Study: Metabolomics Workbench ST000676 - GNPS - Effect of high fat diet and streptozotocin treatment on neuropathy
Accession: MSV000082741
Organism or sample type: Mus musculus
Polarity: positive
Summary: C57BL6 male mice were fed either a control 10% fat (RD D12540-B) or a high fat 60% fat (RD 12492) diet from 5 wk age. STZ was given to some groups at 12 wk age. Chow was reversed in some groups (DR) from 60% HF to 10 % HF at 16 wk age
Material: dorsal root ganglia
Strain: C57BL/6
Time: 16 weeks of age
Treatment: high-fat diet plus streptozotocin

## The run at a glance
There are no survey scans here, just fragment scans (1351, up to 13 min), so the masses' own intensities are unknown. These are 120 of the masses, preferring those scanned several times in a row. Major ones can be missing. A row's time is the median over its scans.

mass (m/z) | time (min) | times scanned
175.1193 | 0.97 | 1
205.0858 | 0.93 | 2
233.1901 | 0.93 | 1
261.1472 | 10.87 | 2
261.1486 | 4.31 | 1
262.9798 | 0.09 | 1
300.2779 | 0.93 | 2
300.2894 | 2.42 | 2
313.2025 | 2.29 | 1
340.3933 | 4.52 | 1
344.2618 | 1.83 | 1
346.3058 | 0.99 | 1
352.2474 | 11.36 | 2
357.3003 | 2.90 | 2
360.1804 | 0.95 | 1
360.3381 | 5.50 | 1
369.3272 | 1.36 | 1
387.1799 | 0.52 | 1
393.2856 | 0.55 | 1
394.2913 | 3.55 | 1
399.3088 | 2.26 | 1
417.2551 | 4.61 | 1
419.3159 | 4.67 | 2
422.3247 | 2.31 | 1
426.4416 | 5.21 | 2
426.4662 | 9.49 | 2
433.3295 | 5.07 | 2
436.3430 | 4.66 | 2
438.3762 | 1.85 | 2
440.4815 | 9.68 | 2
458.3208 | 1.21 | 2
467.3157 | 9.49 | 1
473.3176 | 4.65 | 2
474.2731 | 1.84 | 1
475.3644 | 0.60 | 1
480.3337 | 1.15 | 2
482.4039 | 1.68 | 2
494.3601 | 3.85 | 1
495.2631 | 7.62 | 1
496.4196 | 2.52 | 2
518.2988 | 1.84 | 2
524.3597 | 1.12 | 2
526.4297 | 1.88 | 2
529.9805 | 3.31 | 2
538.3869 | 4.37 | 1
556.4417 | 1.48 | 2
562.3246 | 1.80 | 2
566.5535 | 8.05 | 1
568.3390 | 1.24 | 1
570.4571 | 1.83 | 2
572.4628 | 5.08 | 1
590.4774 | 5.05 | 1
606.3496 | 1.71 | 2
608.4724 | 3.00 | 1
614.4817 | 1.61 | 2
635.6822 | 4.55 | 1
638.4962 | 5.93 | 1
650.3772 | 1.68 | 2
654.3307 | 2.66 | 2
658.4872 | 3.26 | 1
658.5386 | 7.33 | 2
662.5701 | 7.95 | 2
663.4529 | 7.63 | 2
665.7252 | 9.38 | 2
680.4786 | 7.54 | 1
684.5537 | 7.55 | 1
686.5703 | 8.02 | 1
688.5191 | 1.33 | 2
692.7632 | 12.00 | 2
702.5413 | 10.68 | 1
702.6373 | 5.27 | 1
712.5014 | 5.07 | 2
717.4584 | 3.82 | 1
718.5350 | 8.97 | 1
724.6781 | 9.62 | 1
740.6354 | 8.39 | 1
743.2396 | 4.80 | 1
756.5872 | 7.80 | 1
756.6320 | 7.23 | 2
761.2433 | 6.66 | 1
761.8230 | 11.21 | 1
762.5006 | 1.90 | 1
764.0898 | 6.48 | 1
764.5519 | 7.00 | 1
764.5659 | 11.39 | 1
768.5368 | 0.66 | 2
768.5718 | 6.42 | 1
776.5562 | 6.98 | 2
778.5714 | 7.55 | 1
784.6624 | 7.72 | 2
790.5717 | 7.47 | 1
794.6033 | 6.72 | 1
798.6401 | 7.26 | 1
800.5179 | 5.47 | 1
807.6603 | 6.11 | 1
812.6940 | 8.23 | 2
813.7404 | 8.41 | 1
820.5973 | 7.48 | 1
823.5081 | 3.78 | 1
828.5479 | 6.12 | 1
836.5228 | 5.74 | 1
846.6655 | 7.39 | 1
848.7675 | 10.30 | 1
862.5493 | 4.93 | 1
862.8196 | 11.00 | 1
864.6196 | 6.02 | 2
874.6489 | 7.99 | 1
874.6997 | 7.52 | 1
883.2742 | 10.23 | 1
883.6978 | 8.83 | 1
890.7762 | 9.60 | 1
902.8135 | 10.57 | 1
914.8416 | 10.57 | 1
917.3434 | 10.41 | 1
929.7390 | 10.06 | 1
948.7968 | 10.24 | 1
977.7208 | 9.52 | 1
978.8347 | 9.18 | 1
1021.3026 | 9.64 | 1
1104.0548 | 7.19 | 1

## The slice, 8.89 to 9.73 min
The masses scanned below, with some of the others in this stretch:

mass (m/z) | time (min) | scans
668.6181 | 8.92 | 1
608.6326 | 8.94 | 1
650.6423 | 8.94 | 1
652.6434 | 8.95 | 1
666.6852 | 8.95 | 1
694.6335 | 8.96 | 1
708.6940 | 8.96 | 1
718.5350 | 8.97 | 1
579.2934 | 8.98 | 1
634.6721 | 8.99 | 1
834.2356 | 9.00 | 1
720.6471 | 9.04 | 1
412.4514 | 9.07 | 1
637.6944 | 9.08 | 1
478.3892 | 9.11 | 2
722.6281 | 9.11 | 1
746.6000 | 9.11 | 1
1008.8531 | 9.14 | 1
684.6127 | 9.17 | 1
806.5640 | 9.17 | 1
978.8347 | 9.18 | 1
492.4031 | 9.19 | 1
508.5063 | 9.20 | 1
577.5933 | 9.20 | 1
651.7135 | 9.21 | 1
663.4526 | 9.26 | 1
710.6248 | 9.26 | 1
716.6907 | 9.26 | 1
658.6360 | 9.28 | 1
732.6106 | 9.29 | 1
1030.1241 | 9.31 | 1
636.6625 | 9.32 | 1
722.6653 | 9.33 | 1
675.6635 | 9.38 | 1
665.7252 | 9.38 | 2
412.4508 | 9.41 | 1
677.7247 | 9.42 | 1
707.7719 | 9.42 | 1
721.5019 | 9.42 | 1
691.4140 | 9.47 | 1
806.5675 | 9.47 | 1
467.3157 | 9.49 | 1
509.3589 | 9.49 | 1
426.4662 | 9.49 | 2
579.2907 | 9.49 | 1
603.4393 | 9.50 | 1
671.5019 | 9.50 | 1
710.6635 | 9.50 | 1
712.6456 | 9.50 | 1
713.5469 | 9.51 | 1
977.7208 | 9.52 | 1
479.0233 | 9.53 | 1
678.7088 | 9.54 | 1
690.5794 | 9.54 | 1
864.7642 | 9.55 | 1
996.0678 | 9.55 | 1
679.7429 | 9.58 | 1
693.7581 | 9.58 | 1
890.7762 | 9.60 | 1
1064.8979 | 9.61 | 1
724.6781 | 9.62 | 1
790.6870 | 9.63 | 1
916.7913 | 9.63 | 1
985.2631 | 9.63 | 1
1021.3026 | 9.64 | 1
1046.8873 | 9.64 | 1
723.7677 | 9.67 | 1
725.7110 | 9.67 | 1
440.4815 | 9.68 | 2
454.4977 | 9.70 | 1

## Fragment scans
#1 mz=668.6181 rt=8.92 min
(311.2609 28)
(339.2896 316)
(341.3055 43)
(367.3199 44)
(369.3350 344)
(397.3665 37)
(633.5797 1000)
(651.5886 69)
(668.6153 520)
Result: The fragments point to diacylglycerol: DG 18:1_20:0, C41H78O5, [M+NH4]+.
Annotated peaks: 668.6153 precursor | 651.5886 C41H79O5+ loss of NH3 | 633.5797 C41H77O4+ loss of H2O + NH3 | 369.3350 C23H45O3+ | 367.3199 C23H43O3+ | 341.3055 C21H41O3+ | 339.2896 C21H39O3+

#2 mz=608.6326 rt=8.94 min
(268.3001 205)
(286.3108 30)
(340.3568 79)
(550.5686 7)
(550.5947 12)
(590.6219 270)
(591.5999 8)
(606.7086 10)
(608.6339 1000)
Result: Likely formula C40H81NO2 ([M+H]+, ion C40H82NO2+). Estimated probability 1.00. Class: Fatty Acyls.
Annotated peaks: 608.6339 precursor | 590.6219 C40H80NO+ loss of H2O | 550.5947 C37H76NO+ loss of C3H6O | 340.3568 C22H46NO+ | 286.3108 C18H40NO+ | 268.3001 C18H38N+

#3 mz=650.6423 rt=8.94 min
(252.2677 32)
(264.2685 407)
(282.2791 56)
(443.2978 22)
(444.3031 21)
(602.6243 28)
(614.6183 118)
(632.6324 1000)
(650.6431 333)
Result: The fragments point to ceramide: Cer 18:1;O2/24:0, C42H83NO3, [M+H]+.
Annotated peaks: 650.6431 precursor | 632.6324 C42H82NO2+ loss of H2O | 282.2791 C18H36NO+ | 264.2685 C18H34N+

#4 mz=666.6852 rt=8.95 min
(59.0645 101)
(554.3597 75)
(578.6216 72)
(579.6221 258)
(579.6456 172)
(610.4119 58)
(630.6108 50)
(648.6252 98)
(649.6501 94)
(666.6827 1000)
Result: Reads as inorganic or metal-containing ion. A better scan would help confirm this. Estimated probability 0.76.

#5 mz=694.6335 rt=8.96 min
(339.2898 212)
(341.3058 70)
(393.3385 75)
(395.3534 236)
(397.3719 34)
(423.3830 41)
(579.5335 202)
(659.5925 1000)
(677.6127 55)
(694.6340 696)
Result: Level 3: DG 18:1_22:1 | C43H80O5 | [M+NH4]+.
Annotated peaks: 694.6340 precursor | 677.6127 C43H81O5+ loss of NH3 | 659.5925 C43H79O4+ loss of H2O + NH3 | 579.5335 C37H71O4+ | 423.3830 C27H51O3+ | 395.3534 C25H47O3+ | 393.3385 C25H45O3+ | 341.3058 C21H41O3+ | 339.2898 C21H39O3+

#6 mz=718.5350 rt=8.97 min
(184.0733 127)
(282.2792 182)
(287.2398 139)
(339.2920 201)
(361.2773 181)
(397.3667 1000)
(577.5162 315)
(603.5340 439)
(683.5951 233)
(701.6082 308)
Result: Tentative composition C39H77NO8P+. Estimated probability 0.60.
Annotated peaks: 577.5162 C37H69O4+ | 397.3667 C25H49O3+ | 282.2792 C18H36NO+ | 184.0733 C5H15NO4P+

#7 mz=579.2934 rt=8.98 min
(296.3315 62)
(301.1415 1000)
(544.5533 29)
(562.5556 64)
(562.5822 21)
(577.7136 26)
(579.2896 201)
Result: The ion is C32H44NaO8+. Estimated probability 0.90.

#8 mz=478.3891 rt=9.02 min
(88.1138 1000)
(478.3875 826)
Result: Tentative composition C29H52NO4+. A better scan would help confirm this.

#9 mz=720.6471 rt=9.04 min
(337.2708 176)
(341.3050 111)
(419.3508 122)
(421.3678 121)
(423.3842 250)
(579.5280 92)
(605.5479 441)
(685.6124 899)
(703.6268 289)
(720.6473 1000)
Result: Fragments are those of a diacylglycerol. Mass fits DG 42:3, C45H82O5, as [M+NH4]+.
Annotated peaks: 720.6473 precursor | 703.6268 C45H83O5+ loss of NH3 | 685.6124 C45H81O4+ loss of H2O + NH3 | 605.5479 C39H73O4+ | 423.3842 C27H51O3+ | 421.3678 C27H49O3+ | 419.3508 C27H47O3+ | 341.3050 C21H41O3+

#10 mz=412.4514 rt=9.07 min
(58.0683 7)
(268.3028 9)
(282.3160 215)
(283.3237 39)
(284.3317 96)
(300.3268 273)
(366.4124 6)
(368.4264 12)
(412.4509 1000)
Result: Likely formula C27H58NO ([M]+, ion C27H58NO+). Estimated probability 0.92. Class: Organonitrogen compounds.
Annotated peaks: 412.4509 precursor | 368.4264 C25H54N+ loss of C2H4O | 300.3268 C19H42NO+ | 284.3317 C19H42N+ | 282.3160 C19H40N+

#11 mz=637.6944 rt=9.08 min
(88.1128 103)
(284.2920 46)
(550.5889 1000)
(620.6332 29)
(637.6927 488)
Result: Reads as inorganic or metal-containing ion. Estimated probability 0.80.

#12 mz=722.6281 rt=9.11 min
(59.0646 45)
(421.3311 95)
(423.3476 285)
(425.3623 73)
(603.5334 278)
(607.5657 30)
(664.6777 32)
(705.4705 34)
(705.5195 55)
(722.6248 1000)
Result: Likely formula C44H80O6 ([M+NH4]+, ion C44H84NO6+). Estimated probability 0.94. Class: Glycerolipids.
Annotated peaks: 722.6248 precursor | 607.5657 C39H75O4+ | 603.5334 C39H71O4+ | 425.3623 C26H49O4+ | 423.3476 C26H47O4+ | 421.3311 C26H45O4+

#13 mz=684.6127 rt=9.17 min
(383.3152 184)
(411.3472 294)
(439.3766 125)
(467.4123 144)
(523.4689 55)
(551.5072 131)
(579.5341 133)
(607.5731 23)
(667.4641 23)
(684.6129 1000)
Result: The ion is C41H82NO6+. Estimated probability 0.99. Class: Glycerolipids.
Annotated peaks: 684.6129 precursor | 579.5341 C37H71O4+ | 523.4689 C33H63O4+ | 467.4123 C29H55O4+ | 439.3766 C27H51O4+ | 411.3472 C25H47O4+ | 383.3152 C23H43O4+

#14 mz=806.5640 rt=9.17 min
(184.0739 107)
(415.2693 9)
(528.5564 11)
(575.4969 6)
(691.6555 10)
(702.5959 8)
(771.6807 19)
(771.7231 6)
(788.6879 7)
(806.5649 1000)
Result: PC 38:6, C46H80NO8P, [M+H]+; phosphatidylcholine by its class-specific fragments.
Annotated peaks: 806.5649 precursor | 184.0739 C5H15NO4P+

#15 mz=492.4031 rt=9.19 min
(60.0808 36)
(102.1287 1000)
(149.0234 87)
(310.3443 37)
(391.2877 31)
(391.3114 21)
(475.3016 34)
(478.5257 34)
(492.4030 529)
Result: Tentative composition C30H54NO4+. Estimated probability 0.81.
Annotated peaks: 492.4030 precursor | 149.0234 C8H5O3+

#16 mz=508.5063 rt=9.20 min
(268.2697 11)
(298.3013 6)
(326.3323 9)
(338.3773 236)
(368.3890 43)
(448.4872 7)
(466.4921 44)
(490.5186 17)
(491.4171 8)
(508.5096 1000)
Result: Ranked ion formulas (unconfirmed): C33H66NO2+, score 0.64. Assuming C33H66NO2+: fragments: 368.3890 C24H50NO+, 338.3773 C23H48N+.

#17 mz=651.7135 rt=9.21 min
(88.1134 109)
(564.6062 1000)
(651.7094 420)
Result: Reads as inorganic or metal-containing ion. A better scan would help confirm this. Estimated probability 0.73.

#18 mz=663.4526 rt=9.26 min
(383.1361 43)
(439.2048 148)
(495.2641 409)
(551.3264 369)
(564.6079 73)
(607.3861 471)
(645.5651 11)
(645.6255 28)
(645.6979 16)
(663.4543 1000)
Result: Tentative composition C42H64O4P+. This spectrum alone may not be enough to confirm it. Estimated probability 0.63.
Candidates for C42H63O4P [M+H]+, with the chance of each: Tris(2,4-di-tert-butylphenyl)phosphate, CC(C)(C)c1ccc(OP(=O)(Oc2ccc(C(C)(C)C)cc2C(C)(C)C)Oc2ccc(C(C)(C)C)cc2C(C)(C)C)c(C(C)(C)C)c1 10% | tris[4-(2,4,4-trimethylpentan-2-yl)phenyl] phosphate, CC(C)(C)CC(C)(C)c1ccc(OP(=O)(Oc2ccc(C(C)(C)CC(C)(C)C)cc2)Oc2ccc(C(C)(C)CC(C)(C)C)cc2)cc1 3% | tris(4-octylphenyl) phosphate, CCCCCCCCc1ccc(OP(=O)(Oc2ccc(CCCCCCCC)cc2)Oc2ccc(CCCCCCCC)cc2)cc1 3% | not listed 84%
Annotated peaks: 663.4543 precursor | 551.3264 C34H48O4P+ | 495.2641 C30H40O4P+ | 439.2048 C26H32O4P+

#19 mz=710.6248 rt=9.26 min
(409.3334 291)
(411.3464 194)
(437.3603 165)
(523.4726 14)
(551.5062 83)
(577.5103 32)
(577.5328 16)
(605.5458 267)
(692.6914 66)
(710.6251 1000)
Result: Lipid: TG 40:1 (C43H80O6, [M+NH4]+).
Annotated peaks: 710.6251 precursor | 605.5458 C39H73O4+ | 577.5328 C41H69O+ | 551.5062 C35H67O4+ | 523.4726 C33H63O4+ | 437.3603 C27H49O4+ | 411.3464 C25H47O4+ | 409.3334 C25H45O4+

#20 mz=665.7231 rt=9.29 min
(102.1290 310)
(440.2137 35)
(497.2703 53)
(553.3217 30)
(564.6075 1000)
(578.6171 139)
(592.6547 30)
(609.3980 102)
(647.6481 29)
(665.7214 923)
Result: Low-mass fragments fit 102.1290 C6H16N+. Ranked ion formulas (unconfirmed): C44H93N2O+, score 0.09.

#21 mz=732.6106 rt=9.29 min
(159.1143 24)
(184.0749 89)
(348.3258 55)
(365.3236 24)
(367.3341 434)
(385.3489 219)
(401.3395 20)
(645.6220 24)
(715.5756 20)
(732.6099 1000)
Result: The ion is C43H83NNaO6+. Another ion of the same compound would help confirm this. Estimated probability 0.93.
Annotated peaks: 732.6099 precursor | 645.6220 C43H81O3+ loss of H2NNaO3 | 385.3489 C27H45O+

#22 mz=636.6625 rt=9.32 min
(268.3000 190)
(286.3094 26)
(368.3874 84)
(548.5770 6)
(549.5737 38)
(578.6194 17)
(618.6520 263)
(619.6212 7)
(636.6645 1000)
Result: [M+H]+ of C42H85NO2; a weak lead is N-[(2S,3R)-3-hydroxyoctadecan-2-yl]tetracosanamide, CCCCCCCCCCCCCCCCCCCCCCCC(=O)NC(C)C(O)CCCCCCCCCCCCCCC or something close to it. Estimated probability 0.53.
Annotated peaks: 636.6645 precursor | 618.6520 C42H84NO+ loss of H2O | 578.6194 C39H80NO+ loss of C3H6O | 368.3874 C24H50NO+ | 286.3094 C18H40NO+ | 268.3000 C18H38N+

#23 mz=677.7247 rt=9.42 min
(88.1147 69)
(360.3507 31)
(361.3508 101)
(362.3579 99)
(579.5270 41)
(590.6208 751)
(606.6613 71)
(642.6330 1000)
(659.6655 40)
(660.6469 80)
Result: Reads as inorganic or metal-containing ion. Estimated probability 0.80.

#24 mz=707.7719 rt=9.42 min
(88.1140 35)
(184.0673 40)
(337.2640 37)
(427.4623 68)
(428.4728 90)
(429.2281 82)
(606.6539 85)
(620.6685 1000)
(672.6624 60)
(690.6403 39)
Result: Ranked ion formulas (unconfirmed): C47H99N2O+, score 0.10.

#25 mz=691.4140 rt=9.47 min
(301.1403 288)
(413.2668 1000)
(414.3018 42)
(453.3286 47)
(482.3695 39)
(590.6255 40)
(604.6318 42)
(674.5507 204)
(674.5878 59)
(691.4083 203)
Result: Tentative composition C40H60NaO8+. A better scan would help confirm this. Estimated probability 0.80.
Annotated peaks: 301.1403 C16H22NaO4+

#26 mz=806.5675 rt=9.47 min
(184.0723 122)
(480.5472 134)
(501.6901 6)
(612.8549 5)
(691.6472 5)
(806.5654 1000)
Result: Fragments are those of a phosphatidylcholine. Mass fits PC 38:6, C46H80NO8P, as [M+H]+.
Annotated peaks: 806.5654 precursor | 480.5472 C33H70N+ | 184.0723 C5H15NO4P+

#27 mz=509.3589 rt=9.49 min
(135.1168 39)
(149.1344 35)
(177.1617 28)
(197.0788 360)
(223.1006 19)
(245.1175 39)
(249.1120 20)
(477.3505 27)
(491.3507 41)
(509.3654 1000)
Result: Neutral losses: H2O to 491.3507. Low-mass fragments fit 135.1168 C10H15+.

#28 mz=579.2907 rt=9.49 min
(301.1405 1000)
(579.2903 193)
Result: Tentative composition C32H44NaO8+. Estimated probability 0.77.
Annotated peaks: 579.2903 precursor | 301.1405 C16H22NaO4+

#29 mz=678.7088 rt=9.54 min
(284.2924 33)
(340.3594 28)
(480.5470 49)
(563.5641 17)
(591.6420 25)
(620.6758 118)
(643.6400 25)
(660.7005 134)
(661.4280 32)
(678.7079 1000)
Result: Tentative composition C45H92NO2+. Estimated probability 0.67.
Annotated peaks: 678.7079 precursor | 660.7005 C45H90NO+ loss of H2O | 620.6758 C42H86NO+ loss of C3H6O | 591.6420 C41H83O+ loss of C4H9NO | 480.5470 C33H70N+ | 340.3594 C22H46NO+

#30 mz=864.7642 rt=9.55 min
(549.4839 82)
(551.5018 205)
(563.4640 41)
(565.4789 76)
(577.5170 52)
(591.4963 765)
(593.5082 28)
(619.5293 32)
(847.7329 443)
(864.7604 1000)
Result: Tentative composition C53H102NO7+.
Annotated peaks: 864.7604 precursor | 847.7329 C53H99O7+ loss of NH3 | 619.5293 C39H71O5+ | 591.4963 C37H67O5+ | 577.5170 C37H69O4+ | 565.4789 C35H65O5+ | 563.4640 C35H63O5+ | 551.5018 C35H67O4+ | 549.4839 C35H65O4+

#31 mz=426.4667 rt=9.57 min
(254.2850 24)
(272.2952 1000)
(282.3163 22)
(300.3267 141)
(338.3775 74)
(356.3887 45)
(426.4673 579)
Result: The ion is C28H60NO+. Estimated probability 0.95.
Annotated peaks: 426.4673 precursor | 356.3887 C23H50NO+ loss of C5H10 | 338.3775 C23H48N+ loss of C5H12O | 300.3267 C19H42NO+ | 272.2952 C17H38NO+

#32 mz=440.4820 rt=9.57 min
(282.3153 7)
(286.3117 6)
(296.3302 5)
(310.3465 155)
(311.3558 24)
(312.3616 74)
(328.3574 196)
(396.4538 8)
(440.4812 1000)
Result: The ion is C29H62NO+. Estimated probability 1.00.
Annotated peaks: 440.4812 precursor | 328.3574 C21H46NO+ | 312.3616 C21H46N+ | 310.3465 C21H44N+

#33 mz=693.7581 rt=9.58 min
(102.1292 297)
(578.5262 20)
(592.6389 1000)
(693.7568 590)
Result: Reads as inorganic or metal-containing ion. Estimated probability 0.80.

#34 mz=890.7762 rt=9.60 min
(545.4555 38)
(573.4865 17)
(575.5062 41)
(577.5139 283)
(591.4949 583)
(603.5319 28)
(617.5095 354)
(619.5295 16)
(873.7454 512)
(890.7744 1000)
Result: Tentative composition C55H104NO7+.
Annotated peaks: 890.7744 precursor | 617.5095 C39H69O5+ | 603.5319 C39H71O4+ | 591.4949 C37H67O5+ | 575.5062 C37H67O4+ | 545.4555 C35H61O4+

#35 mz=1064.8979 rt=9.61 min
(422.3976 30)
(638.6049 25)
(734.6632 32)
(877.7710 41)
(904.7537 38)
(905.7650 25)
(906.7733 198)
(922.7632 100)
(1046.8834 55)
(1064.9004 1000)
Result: Likely formula C64H121NO10 ([M+H]+, ion C64H122NO10+). A better scan would help confirm this. Estimated probability 0.81.
Candidates for C64H121NO10 [M+H]+, with the chance of each: CCCCCCC=CCCCCCCCCCC(=O)OC1C(OCC(NC(=O)C(O)CCCCCCCCCCCCCCCCCCCC)C(O)C=CCCCCCCCCCCCCC)OC(CO)C(O)C1O 24% | not listed 76%
Annotated peaks: 1064.9004 precursor | 906.7733 C55H104NO8+ | 904.7537 C55H102NO8+ | 877.7710 C51H105O10+ | 734.6632 C46H88NO5+ | 638.6049 C40H80NO4+ | 422.3976 C27H52NO2+

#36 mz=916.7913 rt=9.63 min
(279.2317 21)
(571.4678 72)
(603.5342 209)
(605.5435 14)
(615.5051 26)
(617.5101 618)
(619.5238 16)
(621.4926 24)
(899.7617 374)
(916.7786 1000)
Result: The ion is C57H106NO7+. Estimated probability 0.99. Class: Glycerolipids.
Annotated peaks: 617.5101 C39H69O5+ | 603.5342 C39H71O4+ | 571.4678 C37H63O4+

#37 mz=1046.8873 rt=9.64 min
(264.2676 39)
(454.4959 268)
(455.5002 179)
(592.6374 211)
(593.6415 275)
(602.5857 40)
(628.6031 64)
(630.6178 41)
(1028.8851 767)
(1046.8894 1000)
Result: Tentative composition C64H120NO9+. Another ion of the same compound would help confirm this. Estimated probability 0.55.
Annotated peaks: 1046.8894 precursor | 1028.8851 C64H118NO8+ loss of H2O | 630.6178 C42H80NO2+ | 628.6031 C42H78NO2+ | 602.5857 C40H76NO2+ | 592.6374 C40H82NO+ | 454.4959 C30H64NO+ | 264.2676 C18H34N+

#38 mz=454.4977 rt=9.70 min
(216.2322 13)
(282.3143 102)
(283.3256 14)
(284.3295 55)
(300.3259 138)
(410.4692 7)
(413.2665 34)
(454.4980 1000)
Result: Likely formula C30H64NO ([M]+, ion C30H64NO+). Estimated probability 0.78.
Annotated peaks: 454.4980 precursor | 410.4692 C28H60N+ loss of C2H4O | 300.3259 C19H42NO+ | 284.3295 C19H42N+ | 282.3143 C19H40N+ | 216.2322 C13H30NO+

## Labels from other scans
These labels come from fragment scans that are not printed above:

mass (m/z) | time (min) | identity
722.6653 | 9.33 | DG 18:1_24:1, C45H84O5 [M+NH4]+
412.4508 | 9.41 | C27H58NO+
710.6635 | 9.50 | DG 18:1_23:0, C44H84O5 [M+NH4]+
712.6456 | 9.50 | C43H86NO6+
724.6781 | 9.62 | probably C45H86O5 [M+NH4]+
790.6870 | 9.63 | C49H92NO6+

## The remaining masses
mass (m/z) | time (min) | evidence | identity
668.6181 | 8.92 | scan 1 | DG 18:1_20:0, C41H78O5 [M+NH4]+
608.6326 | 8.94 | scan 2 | probably C40H81NO2 [M+H]+
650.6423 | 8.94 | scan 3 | Cer 18:1;O2/24:0, C42H83NO3 [M+H]+
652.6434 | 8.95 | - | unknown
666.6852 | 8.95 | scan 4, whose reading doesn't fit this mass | unknown
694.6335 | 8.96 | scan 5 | DG 18:1_22:1, C43H80O5 [M+NH4]+
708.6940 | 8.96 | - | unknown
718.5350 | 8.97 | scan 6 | tentatively C39H77NO8P+
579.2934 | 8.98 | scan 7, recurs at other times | C32H44NaO8+ (perhaps background, or a peak's tail)
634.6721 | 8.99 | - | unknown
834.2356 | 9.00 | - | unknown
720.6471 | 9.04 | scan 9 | DG 42:3, C45H82O5 [M+NH4]+
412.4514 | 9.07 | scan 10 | probably C27H58NO [M]+
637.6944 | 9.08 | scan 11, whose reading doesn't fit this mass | unknown
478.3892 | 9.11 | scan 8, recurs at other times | tentatively C29H52NO4+ (perhaps background, or a peak's tail)
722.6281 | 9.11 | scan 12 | probably C44H80O6 [M+NH4]+
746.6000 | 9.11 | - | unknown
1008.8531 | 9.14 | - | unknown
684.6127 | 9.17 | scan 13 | C41H82NO6+
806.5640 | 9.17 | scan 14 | PC 38:6, C46H80NO8P [M+H]+
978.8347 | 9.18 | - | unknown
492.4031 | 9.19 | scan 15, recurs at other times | tentatively C30H54NO4+ (perhaps background, or a peak's tail)
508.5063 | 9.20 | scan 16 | unknown
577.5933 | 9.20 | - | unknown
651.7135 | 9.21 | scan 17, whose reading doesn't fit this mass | unknown
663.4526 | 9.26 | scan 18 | tentatively C42H64O4P+
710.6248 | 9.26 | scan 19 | TG 40:1, C43H80O6 [M+NH4]+
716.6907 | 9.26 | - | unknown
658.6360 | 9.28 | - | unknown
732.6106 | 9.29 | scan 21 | probably C43H83NNaO6+
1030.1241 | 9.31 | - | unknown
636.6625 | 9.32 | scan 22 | tentatively N-[(2S,3R)-3-hydroxyoctadecan-2-yl]tetracosanamide or an isomer, C42H85NO2 [M+H]+
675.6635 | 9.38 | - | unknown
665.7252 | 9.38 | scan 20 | unknown
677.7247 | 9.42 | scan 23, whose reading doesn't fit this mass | unknown
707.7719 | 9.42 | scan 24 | unknown
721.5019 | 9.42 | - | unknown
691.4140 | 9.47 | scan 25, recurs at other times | tentatively C40H60NaO8+ (perhaps background, or a peak's tail)
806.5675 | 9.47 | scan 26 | PC 38:6, C46H80NO8P [M+H]+
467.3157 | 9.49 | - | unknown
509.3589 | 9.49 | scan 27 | unknown
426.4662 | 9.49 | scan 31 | C28H60NO+
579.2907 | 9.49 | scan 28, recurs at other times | tentatively C32H44NaO8+ (perhaps background, or a peak's tail)
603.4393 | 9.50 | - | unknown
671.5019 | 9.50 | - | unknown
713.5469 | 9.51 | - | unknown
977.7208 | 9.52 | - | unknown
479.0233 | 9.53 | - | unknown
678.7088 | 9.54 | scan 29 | tentatively C45H92NO2+
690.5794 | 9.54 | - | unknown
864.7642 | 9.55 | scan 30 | tentatively C53H102NO7+
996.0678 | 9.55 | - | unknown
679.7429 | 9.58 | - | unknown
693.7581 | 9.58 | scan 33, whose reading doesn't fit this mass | unknown
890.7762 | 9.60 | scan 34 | tentatively C55H104NO7+
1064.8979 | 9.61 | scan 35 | probably C64H121NO10 [M+H]+
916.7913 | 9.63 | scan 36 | C57H106NO7+
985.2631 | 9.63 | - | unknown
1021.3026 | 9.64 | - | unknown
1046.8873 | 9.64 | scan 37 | tentatively C64H120NO9+
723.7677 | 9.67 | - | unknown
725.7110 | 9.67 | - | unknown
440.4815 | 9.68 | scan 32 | C29H62NO+
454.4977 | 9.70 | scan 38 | probably C30H64NO [M]+